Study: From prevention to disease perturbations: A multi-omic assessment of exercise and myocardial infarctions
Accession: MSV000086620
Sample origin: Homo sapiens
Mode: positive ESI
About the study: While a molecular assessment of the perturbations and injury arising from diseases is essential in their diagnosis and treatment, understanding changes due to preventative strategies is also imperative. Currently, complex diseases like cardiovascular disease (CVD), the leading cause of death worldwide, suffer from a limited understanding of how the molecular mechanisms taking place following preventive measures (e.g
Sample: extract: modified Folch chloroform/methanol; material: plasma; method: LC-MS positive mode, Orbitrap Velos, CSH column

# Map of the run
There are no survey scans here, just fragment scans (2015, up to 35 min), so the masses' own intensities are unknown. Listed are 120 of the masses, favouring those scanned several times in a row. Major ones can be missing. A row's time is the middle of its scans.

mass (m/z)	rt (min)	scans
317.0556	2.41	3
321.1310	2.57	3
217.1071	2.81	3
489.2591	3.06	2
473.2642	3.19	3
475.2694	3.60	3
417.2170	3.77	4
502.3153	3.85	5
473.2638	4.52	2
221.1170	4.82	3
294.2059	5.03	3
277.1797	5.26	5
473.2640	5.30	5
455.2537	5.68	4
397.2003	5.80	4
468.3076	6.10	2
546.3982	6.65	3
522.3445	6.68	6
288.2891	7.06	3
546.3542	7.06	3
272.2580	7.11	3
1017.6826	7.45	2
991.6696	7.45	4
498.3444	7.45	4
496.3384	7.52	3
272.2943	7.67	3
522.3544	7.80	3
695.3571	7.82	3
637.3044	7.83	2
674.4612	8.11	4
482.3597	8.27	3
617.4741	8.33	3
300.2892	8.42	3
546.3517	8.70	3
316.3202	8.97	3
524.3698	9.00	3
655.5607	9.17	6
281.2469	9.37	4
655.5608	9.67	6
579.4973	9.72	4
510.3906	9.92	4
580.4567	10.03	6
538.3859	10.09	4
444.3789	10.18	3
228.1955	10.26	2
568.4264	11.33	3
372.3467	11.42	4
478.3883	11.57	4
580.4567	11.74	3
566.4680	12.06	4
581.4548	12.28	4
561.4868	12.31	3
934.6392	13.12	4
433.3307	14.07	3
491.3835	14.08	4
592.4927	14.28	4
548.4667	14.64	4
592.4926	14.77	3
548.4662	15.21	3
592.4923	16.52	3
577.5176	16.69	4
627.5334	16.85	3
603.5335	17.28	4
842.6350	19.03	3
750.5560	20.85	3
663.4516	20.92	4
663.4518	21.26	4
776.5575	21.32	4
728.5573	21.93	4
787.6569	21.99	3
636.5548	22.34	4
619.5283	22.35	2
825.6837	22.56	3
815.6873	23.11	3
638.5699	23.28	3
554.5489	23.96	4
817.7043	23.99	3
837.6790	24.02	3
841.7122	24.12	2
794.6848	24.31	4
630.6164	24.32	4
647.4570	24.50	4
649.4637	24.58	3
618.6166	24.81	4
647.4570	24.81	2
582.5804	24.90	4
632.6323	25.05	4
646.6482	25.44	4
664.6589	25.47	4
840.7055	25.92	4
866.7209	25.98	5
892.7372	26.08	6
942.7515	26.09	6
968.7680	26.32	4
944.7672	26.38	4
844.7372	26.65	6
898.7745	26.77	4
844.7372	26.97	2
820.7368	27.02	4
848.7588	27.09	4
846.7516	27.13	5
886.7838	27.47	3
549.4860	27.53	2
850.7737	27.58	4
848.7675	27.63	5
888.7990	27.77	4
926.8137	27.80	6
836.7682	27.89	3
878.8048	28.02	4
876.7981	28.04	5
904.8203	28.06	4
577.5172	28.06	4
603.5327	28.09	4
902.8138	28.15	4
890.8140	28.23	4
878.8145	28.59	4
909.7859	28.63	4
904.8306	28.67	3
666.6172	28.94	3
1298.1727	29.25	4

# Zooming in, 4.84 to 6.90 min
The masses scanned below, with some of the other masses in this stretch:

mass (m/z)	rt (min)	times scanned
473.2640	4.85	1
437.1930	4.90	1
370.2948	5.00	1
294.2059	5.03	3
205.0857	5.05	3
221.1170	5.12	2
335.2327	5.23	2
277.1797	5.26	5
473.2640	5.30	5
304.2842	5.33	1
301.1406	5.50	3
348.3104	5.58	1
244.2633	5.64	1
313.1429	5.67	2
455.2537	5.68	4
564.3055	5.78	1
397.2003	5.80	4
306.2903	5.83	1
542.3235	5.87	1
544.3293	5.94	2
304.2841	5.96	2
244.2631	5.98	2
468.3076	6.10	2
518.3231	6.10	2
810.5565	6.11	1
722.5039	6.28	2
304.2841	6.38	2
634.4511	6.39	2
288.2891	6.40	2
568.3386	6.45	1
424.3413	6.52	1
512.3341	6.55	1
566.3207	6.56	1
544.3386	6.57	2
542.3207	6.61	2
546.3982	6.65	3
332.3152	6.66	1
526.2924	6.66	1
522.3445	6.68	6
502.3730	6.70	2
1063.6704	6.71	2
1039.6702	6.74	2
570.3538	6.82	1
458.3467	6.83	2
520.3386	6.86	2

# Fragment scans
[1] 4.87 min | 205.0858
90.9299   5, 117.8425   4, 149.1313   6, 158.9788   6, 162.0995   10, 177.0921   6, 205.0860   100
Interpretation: Tentative composition C12H13O3+. This scan alone may not settle the call.

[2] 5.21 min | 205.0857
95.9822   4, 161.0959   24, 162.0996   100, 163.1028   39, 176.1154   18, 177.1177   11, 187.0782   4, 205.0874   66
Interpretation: Tentative composition C12H13O3+. This scan alone may not settle the call.

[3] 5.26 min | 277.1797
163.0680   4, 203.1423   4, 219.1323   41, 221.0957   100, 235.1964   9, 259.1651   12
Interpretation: Composition C17H25O3+; not identified further. This scan alone may not settle the call. Some main peaks are unassigned, so the spectrum may be mixed.

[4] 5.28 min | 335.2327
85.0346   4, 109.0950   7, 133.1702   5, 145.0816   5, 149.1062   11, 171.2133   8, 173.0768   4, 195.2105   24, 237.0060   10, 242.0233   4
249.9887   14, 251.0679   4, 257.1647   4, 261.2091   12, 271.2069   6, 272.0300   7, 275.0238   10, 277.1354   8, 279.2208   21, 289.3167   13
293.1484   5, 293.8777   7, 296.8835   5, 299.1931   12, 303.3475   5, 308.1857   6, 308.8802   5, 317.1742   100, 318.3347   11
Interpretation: Tentative composition C19H31N2O3+. This scan alone may not settle the call. Some main peaks are unassigned, so the spectrum may be mixed.

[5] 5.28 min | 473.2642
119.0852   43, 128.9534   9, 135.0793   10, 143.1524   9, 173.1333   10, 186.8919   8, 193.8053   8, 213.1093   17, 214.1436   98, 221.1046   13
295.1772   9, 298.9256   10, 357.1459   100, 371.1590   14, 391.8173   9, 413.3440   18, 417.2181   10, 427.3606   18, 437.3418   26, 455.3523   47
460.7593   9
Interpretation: Tentative composition C26H37N2O6+. This scan alone may not settle the call.

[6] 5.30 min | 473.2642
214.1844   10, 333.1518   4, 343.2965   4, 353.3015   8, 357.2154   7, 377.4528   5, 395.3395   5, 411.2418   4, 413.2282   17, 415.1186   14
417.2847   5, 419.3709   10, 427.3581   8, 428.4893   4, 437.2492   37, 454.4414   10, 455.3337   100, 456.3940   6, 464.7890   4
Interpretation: Tentative composition C26H37N2O6+. This scan alone may not settle the call. Some main peaks are unassigned, so the spectrum may be mixed.

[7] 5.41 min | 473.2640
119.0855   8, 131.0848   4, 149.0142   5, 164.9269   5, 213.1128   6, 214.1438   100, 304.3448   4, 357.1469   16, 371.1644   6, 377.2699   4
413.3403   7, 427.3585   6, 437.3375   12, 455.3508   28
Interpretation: Tentative composition C26H37N2O6+. This scan alone may not settle the call. Confidence 0.69.
Annotated peaks: 119.0855 C9H11+; 131.0848 C10H11+; 213.1128 C11H17O4+; 214.1438 C11H20NO3+; 377.2699 C23H37O4+ (C3N2O2 lost)

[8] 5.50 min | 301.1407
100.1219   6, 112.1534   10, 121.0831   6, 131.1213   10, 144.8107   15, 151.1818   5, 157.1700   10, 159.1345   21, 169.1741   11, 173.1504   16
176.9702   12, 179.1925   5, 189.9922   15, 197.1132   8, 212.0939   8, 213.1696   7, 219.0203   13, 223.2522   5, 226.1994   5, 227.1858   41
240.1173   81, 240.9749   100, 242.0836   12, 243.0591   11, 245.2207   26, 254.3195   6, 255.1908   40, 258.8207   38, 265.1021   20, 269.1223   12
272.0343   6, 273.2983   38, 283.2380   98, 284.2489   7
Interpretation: Tentative composition C16H22NaO4+. This scan alone may not settle the call.

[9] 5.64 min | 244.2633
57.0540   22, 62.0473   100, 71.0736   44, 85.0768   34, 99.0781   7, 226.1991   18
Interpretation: Composition C15H34NO+; not identified further. This scan alone may not settle the call. Some main peaks are unassigned, so the spectrum may be mixed.

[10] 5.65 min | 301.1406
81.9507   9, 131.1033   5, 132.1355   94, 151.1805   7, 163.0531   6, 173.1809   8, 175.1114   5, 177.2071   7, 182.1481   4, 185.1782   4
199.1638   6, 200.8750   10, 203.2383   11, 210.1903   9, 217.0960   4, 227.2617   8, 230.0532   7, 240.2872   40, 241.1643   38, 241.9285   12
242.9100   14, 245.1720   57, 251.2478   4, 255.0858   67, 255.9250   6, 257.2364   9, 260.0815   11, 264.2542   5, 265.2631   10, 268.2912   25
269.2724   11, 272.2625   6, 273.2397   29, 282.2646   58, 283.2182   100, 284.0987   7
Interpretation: Tentative composition C16H22NaO4+. This scan alone may not settle the call. Some main peaks are unassigned, so the spectrum may be mixed.

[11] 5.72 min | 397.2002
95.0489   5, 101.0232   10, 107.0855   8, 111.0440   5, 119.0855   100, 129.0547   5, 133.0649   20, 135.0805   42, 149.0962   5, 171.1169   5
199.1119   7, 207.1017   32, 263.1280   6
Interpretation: Tentative composition C24H29O5+. Confidence 0.58.
Annotated peaks: 95.0489 C6H7O+; 101.0232 C4H5O3+; 107.0855 C8H11+; 111.0440 C6H7O2+; 119.0855 C9H11+; 129.0547 C6H9O3+; 133.0649 C9H9O+; 135.0805 C9H11O+; 149.0962 C10H13O+; 171.1169 C13H15+; 199.1119 C14H15O+ (C10H14O4 lost); 207.1017 C12H15O3+ (C12H14O2 lost); 263.1280 C15H19O4+ (C9H10O lost)

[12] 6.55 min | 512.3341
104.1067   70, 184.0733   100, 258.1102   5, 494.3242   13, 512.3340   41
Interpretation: A weak lead: LPC 16:0;O, C24H50NO8P, [M+H]+. Confidence 0.99.
Annotated peaks: 104.1067 C5H14NO+; 184.0733 C5H15NO4P+; 258.1102 C8H21NO6P+; 494.3242 C24H49NO7P+ (H2O lost); 512.3340 C24H51NO8P+ (precursor)

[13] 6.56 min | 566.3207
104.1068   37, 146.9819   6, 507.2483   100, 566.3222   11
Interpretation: Probably LPC 20:4, C28H50NO7P, as [M+Na]+. Confidence 0.89.
Annotated peaks: 104.1068 C5H14NO+; 146.9819 C2H5NaO4P+; 507.2483 C25H41NaO7P+ (C3H9N lost); 566.3222 C28H50NNaO7P+ (precursor)

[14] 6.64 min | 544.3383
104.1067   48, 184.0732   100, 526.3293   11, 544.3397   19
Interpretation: Appears at about the same time as scan 13, and together they fit one molecule, C28H50NO7P, as [M+Na]+ there and [M+H]+ here. lysophosphatidylcholine; LPC 20:4; C28H50NO7P; [M+H]+.
Annotated peaks: 104.1067 C5H14NO+; 184.0732 C5H15NO4P+; 526.3293 C28H49NO6P+ (H2O lost); 544.3397 C28H51NO7P+ (precursor)

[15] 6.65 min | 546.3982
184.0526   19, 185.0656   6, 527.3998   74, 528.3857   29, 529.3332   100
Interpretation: Tentative composition C29H56NO8+. This scan alone may not settle the call. Some main peaks are unassigned, so the spectrum may be mixed.

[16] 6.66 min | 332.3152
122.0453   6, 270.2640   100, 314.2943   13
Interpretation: Tentative composition C19H42NO3+. This scan alone may not settle the call. Some main peaks are unassigned, so the spectrum may be mixed.

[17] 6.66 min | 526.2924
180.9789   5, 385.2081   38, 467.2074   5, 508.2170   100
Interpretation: Composition C27H45NO7P+; not identified further. This scan alone may not settle the call. Some main peaks are unassigned, so the spectrum may be mixed.

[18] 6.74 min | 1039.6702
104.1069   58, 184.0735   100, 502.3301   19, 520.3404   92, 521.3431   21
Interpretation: Tentative composition C52H101N2O14P2+. Confidence 0.84. Class: Glycerophospholipids.
Annotated peaks: 104.1069 C5H14NO+; 184.0735 C5H15NO4P+

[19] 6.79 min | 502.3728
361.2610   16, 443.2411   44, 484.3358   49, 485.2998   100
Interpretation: Composition C27H52NO7+; not identified further. This scan alone may not settle the call. Some main peaks are unassigned, so the spectrum may be mixed.

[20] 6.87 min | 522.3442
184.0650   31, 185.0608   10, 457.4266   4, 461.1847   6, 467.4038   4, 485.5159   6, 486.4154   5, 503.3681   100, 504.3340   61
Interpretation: Tentative composition C26H51NO7P+. What was isolated is the M+2 isotope of that ion.

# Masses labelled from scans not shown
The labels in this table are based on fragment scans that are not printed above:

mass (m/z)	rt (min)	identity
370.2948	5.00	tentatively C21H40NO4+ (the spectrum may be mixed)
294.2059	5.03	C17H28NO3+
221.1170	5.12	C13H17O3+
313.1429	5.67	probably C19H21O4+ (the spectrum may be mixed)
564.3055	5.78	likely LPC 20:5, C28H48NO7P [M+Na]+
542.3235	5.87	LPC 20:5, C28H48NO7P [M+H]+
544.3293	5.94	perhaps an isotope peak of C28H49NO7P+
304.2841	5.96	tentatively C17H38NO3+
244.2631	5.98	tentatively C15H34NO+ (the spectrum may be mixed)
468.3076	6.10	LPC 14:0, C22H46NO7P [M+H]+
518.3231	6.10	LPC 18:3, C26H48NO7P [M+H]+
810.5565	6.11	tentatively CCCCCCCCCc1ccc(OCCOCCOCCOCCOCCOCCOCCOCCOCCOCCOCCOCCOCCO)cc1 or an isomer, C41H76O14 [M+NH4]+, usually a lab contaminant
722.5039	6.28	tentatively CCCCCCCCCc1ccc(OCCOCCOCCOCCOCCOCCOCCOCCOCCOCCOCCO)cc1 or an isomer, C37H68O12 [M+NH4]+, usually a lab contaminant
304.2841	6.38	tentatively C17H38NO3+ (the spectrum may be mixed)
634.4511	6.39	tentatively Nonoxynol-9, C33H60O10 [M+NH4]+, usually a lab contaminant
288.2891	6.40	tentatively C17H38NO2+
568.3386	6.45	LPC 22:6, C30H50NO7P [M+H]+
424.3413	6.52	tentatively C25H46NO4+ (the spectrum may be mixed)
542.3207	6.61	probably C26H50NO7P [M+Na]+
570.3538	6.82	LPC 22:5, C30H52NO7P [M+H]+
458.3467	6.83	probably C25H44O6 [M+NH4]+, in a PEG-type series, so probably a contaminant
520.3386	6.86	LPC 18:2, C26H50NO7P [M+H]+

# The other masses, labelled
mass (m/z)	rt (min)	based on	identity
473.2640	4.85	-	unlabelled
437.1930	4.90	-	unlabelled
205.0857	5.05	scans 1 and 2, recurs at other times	tentatively C12H13O3+ (perhaps background, or a peak's tail)
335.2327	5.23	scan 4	tentatively C19H31N2O3+ (the spectrum may be mixed)
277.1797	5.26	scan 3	probably C17H25O3+ (the spectrum may be mixed)
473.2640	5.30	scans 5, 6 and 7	tentatively C26H37N2O6+
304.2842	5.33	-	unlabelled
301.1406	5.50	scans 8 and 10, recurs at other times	tentatively C16H22NaO4+ (perhaps background, or a peak's tail)
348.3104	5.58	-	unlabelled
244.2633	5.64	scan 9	probably C15H34NO+ (the spectrum may be mixed)
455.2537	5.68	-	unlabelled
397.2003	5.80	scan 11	tentatively C24H29O5+
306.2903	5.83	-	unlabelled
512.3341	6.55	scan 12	tentatively LPC 16:0;O, C24H50NO8P [M+H]+
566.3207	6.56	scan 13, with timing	probably [M+Na]+ of the molecule that gives 544.3386 (LPC 20:4)
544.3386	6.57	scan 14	LPC 20:4, C28H50NO7P [M+H]+
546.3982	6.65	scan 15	tentatively C29H56NO8+ (the spectrum may be mixed), in a PEG-type series, so probably a contaminant
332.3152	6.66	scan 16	tentatively C19H42NO3+ (the spectrum may be mixed)
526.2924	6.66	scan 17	probably C27H45NO7P+ (the spectrum may be mixed)
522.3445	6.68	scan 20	perhaps an isotope peak of C26H51NO7P+
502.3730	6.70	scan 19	probably C27H52NO7+ (the spectrum may be mixed), in a PEG-type series, so probably a contaminant
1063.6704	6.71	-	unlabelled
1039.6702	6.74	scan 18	tentatively C52H101N2O14P2+

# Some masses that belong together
- At 6.57 min, 2 masses probably come from one molecule, LPC 20:4 (C28H50NO7P): 544.3386 [M+H]+ and 566.3207 [M+Na]+.